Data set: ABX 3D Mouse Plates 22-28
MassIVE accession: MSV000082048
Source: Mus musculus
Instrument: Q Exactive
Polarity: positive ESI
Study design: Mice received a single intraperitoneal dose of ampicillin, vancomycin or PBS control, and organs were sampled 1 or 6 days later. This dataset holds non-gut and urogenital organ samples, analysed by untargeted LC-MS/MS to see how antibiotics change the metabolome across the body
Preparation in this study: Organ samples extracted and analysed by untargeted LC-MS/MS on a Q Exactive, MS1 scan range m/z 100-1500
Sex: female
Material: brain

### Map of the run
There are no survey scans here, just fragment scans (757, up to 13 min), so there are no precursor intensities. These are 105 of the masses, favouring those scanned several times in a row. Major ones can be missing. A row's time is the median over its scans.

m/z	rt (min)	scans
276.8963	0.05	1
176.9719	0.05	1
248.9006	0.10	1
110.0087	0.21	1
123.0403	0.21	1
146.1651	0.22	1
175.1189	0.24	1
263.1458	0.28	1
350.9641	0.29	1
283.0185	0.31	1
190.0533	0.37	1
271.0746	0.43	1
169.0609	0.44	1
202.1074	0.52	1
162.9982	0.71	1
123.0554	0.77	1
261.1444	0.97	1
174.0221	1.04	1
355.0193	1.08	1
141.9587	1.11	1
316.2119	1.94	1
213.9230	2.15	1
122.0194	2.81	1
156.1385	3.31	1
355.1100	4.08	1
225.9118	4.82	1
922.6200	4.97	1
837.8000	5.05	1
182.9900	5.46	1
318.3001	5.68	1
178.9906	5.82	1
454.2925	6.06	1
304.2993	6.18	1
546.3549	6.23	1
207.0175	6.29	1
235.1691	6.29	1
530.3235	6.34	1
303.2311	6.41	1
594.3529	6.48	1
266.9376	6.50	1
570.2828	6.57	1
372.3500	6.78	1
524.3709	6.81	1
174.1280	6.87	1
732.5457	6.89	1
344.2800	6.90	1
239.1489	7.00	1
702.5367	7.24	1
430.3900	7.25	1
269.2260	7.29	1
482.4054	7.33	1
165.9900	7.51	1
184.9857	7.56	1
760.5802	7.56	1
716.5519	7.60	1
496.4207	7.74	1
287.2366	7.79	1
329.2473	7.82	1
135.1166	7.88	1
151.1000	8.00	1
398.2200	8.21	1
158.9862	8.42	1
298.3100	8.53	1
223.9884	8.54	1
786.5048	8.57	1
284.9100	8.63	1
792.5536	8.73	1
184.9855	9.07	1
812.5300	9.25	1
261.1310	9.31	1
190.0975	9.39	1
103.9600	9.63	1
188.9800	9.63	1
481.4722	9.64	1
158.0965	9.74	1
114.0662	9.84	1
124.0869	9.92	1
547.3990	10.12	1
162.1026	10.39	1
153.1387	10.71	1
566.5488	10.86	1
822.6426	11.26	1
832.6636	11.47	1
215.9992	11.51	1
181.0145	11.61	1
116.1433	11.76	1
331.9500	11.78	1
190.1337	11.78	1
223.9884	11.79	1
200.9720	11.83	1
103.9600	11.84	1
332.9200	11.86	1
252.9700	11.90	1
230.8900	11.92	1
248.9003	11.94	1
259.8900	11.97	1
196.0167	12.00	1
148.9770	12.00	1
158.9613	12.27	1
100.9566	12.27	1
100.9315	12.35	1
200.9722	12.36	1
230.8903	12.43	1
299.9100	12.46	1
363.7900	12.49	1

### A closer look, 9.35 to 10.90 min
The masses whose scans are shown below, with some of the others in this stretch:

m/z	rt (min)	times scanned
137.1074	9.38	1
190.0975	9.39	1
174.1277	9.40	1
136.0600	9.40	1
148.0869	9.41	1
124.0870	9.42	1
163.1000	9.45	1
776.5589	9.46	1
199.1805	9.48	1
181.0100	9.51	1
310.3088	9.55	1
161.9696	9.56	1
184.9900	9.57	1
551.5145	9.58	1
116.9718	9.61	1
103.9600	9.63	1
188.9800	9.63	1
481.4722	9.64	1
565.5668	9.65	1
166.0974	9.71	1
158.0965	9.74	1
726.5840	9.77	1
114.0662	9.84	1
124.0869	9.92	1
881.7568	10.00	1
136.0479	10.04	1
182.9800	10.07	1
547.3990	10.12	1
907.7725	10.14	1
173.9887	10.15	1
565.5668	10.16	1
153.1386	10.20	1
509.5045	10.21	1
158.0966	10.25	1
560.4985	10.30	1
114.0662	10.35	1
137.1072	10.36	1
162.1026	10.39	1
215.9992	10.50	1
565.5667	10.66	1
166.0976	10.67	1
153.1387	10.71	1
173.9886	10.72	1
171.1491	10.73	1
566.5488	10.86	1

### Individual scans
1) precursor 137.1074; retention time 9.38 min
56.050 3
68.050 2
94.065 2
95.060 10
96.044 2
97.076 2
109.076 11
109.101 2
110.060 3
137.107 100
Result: The ion is C8H13N2+.
Peaks:
  m/z 56.050 C3H6N+
  m/z 68.050 C4H6N+
  m/z 94.065 C6H8N+
  m/z 95.060 C5H7N2+
  m/z 97.076 C5H9N2+
  m/z 109.076 C6H9N2+
  m/z 137.107 C8H13N2+ precursor

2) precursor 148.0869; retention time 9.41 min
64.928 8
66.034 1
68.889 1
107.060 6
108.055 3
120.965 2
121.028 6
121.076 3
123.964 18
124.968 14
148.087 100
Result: Best ion formula, uncertain: C8H10N3+.

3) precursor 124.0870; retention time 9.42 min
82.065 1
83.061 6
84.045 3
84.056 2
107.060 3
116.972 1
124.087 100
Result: The ion is C6H10N3+. Class: Diazines.
Peaks:
  m/z 82.065 C5H8N+
  m/z 83.061 C4H7N2+
  m/z 84.056 C3H6N3+
  m/z 107.060 C6H7N2+
  m/z 124.087 C6H10N3+ precursor

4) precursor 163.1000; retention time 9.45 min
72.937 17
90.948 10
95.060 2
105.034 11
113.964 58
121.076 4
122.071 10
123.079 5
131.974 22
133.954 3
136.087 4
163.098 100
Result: No confident formula. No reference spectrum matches.

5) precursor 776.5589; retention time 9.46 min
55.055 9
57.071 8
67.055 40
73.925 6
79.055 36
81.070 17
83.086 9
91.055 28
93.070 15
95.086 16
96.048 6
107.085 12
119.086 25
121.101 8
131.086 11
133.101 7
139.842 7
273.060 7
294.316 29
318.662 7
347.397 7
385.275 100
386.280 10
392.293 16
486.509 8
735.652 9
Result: The ion is C45H79NO7P+. Class: Glycerophospholipids.
Peaks:
  m/z 55.055 C4H7+
  m/z 57.071 C4H9+
  m/z 67.055 C5H7+
  m/z 79.055 C6H7+
  m/z 81.070 C6H9+
  m/z 83.086 C6H11+
  m/z 91.055 C7H7+
  m/z 93.070 C7H9+
  m/z 95.086 C7H11+
  m/z 107.085 C8H11+
  m/z 119.086 C9H11+
  m/z 121.101 C9H13+
  m/z 131.086 C10H11+
  m/z 133.101 C10H13+
  m/z 294.316 C20H40N+
  m/z 385.275 C25H37O3+
  m/z 392.293 C20H43NO4P+

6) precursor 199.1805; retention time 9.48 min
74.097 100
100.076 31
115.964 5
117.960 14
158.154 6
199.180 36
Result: Likely formula C11H22N2O ([M+H]+, ion C11H23N2O+). Class: Organic carbonic acids and derivatives.
Possible structures for C11H22N2O [M+H]+ (probability):
  3-cyclohexyl-1,1-diethylurea, CCN(CC)C(=O)NC1CCCCC1 (0.35)
  something else (0.65)
Peaks:
  m/z 74.097 C4H12N+
  m/z 100.076 C5H10NO+
  m/z 158.154 C9H20NO+
  m/z 199.180 C11H23N2O+ precursor

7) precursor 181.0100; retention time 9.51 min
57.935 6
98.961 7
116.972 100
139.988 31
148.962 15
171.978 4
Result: Reads as inorganic or metal-containing ion.

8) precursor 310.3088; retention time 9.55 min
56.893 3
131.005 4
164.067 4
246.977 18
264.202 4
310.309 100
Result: The ion is C20H40NO+. Possibly formed in the source.

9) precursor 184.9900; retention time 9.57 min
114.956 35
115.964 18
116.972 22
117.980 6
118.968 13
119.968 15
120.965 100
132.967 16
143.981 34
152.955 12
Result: Reads as inorganic or metal-containing ion.

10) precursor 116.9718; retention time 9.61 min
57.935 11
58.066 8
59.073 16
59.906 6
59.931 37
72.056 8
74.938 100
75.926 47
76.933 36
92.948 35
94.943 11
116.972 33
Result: Reads as inorganic or metal-containing ion.

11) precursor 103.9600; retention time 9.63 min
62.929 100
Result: Reads as inorganic or metal-containing ion.

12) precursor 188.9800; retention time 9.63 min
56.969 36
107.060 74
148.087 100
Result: Reads as siloxane background ion. A better scan would help confirm this.

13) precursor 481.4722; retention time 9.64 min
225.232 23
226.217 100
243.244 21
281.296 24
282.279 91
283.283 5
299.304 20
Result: Likely formula C30H60N2O2 ([M+H]+, ion C30H61N2O2+).
Possible structures for C30H60N2O2 [M+H]+ (probability):
  CCCCCCCCCCCCCCCC(=O)NCCNC(=O)CCCCCCCCCCC (in silico) (0.18)
  something else (0.82)
Peaks:
  m/z 225.232 C14H29N2+
  m/z 226.217 C14H28NO+
  m/z 243.244 C14H31N2O+
  m/z 281.296 C18H37N2+
  m/z 282.279 C18H36NO+

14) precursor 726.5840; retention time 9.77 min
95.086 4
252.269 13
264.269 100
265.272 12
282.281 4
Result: Level 3: HexCer 18:1;O2/18:1 | C42H79NO8 | [M+H]+.
Peaks:
  m/z 95.086 C7H11+
  m/z 252.269 C17H34N+
  m/z 264.269 C18H34N+
  m/z 282.281 C18H36NO+

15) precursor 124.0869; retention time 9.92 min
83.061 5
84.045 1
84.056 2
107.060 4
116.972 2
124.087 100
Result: The ion is C6H10N3+. Class: Diazines.
Peaks:
  m/z 83.061 C4H7N2+
  m/z 84.056 C3H6N3+
  m/z 107.060 C6H7N2+
  m/z 124.087 C6H10N3+ precursor

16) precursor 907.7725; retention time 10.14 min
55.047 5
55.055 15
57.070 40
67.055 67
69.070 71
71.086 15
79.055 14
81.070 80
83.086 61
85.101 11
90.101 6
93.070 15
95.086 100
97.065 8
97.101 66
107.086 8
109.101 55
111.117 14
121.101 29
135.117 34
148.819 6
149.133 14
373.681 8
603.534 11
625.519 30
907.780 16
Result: Best ion formula, uncertain: C57H104NaO6+.
Peaks:
  m/z 55.055 C4H7+
  m/z 57.070 C4H9+
  m/z 67.055 C5H7+
  m/z 69.070 C5H9+
  m/z 71.086 C5H11+
  m/z 79.055 C6H7+
  m/z 81.070 C6H9+
  m/z 83.086 C6H11+
  m/z 85.101 C6H13+
  m/z 93.070 C7H9+
  m/z 95.086 C7H11+
  m/z 97.065 C6H9O+
  m/z 97.101 C7H13+
  m/z 107.086 C8H11+
  m/z 109.101 C8H13+
  m/z 111.117 C8H15+
  m/z 121.101 C9H13+
  m/z 135.117 C10H15+
  m/z 149.133 C11H17+
  m/z 907.780 C57H104NaO6+ precursor

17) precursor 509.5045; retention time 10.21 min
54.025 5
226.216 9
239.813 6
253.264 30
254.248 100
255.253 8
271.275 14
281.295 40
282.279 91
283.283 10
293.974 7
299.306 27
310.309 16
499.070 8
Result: Likely formula C32H64N2O2 ([M+H]+, ion C32H65N2O2+). Class: Fatty Acyls.
Possible structures for C32H64N2O2 [M+H]+ (probability):
  N-[2-(tetradecanoylamino)ethyl]hexadecanamide, CCCCCCCCCCCCCCCC(=O)NCCNC(=O)CCCCCCCCCCCCC (0.50)
  something else (0.50)
Peaks:
  m/z 226.216 C14H28NO+
  m/z 253.264 C16H33N2+
  m/z 254.248 C16H32NO+
  m/z 271.275 C16H35N2O+
  m/z 281.295 C18H37N2+
  m/z 282.279 C18H36NO+
  m/z 299.306 C18H39N2O+

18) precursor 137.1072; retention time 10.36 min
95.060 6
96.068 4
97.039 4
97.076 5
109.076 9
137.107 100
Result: Likely formula C8H12N2 ([M+H]+, ion C8H13N2+).
Peaks:
  m/z 95.060 C5H7N2+
  m/z 97.076 C5H9N2+
  m/z 109.076 C6H9N2+
  m/z 137.107 C8H13N2+ precursor

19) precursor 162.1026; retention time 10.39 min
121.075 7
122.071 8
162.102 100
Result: The ion is C9H12N3+.
Peaks:
  m/z 121.075 C7H9N2+
  m/z 122.071 C6H8N3+
  m/z 162.102 C9H12N3+ precursor

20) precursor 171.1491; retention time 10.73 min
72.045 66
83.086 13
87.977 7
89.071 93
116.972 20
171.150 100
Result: Likely formula C9H18N2O ([M+H]+, ion C9H19N2O+).
Possible structures for C9H18N2O [M+H]+ (probability):
  3-Cyclohexyl-1,1-dimethylurea, CN(C)C(=O)NC1CCCCC1 (0.35)
  3-(cyclohexylamino)propanamide, NC(=O)CCNC1CCCCC1 (0.03)
  something else (0.62)
Peaks:
  m/z 72.045 C3H6NO+
  m/z 83.086 C6H11+
  m/z 89.071 C3H9N2O+
  m/z 171.150 C9H19N2O+ precursor

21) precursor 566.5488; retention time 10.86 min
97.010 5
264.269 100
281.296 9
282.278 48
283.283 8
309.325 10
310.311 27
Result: Cer 18:1;O2/18:0, C36H71NO3, [M+H]+; ceramide by its class-specific fragments.
Peaks:
  m/z 264.269 C18H34N+
  m/z 282.278 C18H36NO+
  m/z 310.311 C20H40NO+

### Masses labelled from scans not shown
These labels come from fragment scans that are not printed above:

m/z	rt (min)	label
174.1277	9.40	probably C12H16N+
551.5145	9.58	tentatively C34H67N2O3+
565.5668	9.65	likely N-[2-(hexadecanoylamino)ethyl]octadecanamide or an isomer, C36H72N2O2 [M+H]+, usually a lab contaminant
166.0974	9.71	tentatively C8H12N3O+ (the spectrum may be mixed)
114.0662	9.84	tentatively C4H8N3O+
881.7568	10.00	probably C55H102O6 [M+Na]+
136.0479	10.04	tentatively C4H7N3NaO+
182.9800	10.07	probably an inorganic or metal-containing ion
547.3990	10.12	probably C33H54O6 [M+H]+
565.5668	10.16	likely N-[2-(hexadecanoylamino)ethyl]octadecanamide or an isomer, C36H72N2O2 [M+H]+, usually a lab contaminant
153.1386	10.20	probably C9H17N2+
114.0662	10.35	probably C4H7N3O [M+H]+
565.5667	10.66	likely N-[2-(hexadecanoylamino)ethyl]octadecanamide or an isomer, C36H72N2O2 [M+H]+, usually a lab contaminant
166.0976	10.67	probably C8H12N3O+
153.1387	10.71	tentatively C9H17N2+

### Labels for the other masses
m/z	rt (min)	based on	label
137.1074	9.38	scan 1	C8H13N2+
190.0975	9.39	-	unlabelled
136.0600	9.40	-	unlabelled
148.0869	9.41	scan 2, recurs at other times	tentatively C8H10N3+ (perhaps background, or a peak's tail)
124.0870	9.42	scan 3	C6H10N3+
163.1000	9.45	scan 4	unlabelled
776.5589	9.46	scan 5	C45H79NO7P+
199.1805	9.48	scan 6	probably C11H22N2O [M+H]+
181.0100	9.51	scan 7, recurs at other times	probably an inorganic or metal-containing ion (perhaps background, or a peak's tail)
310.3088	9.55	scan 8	probably C20H40NO+
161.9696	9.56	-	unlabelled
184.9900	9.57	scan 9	probably an inorganic or metal-containing ion
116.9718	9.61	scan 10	probably an inorganic or metal-containing ion
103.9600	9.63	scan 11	probably an inorganic or metal-containing ion
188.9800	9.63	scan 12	probably a siloxane background ion
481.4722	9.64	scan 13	probably C30H60N2O2 [M+H]+
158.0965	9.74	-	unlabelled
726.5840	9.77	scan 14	HexCer 18:1;O2/18:1, C42H79NO8 [M+H]+
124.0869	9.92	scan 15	C6H10N3+
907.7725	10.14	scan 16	tentatively C57H104NaO6+
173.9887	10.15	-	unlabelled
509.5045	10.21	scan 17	probably C32H64N2O2 [M+H]+
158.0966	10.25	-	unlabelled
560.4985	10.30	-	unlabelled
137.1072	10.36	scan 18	probably C8H12N2 [M+H]+
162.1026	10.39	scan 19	C9H12N3+
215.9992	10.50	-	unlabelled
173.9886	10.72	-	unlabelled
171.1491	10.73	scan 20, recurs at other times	probably C9H18N2O [M+H]+ (perhaps background, or a peak's tail)
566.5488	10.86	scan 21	Cer 18:1;O2/18:0, C36H71NO3 [M+H]+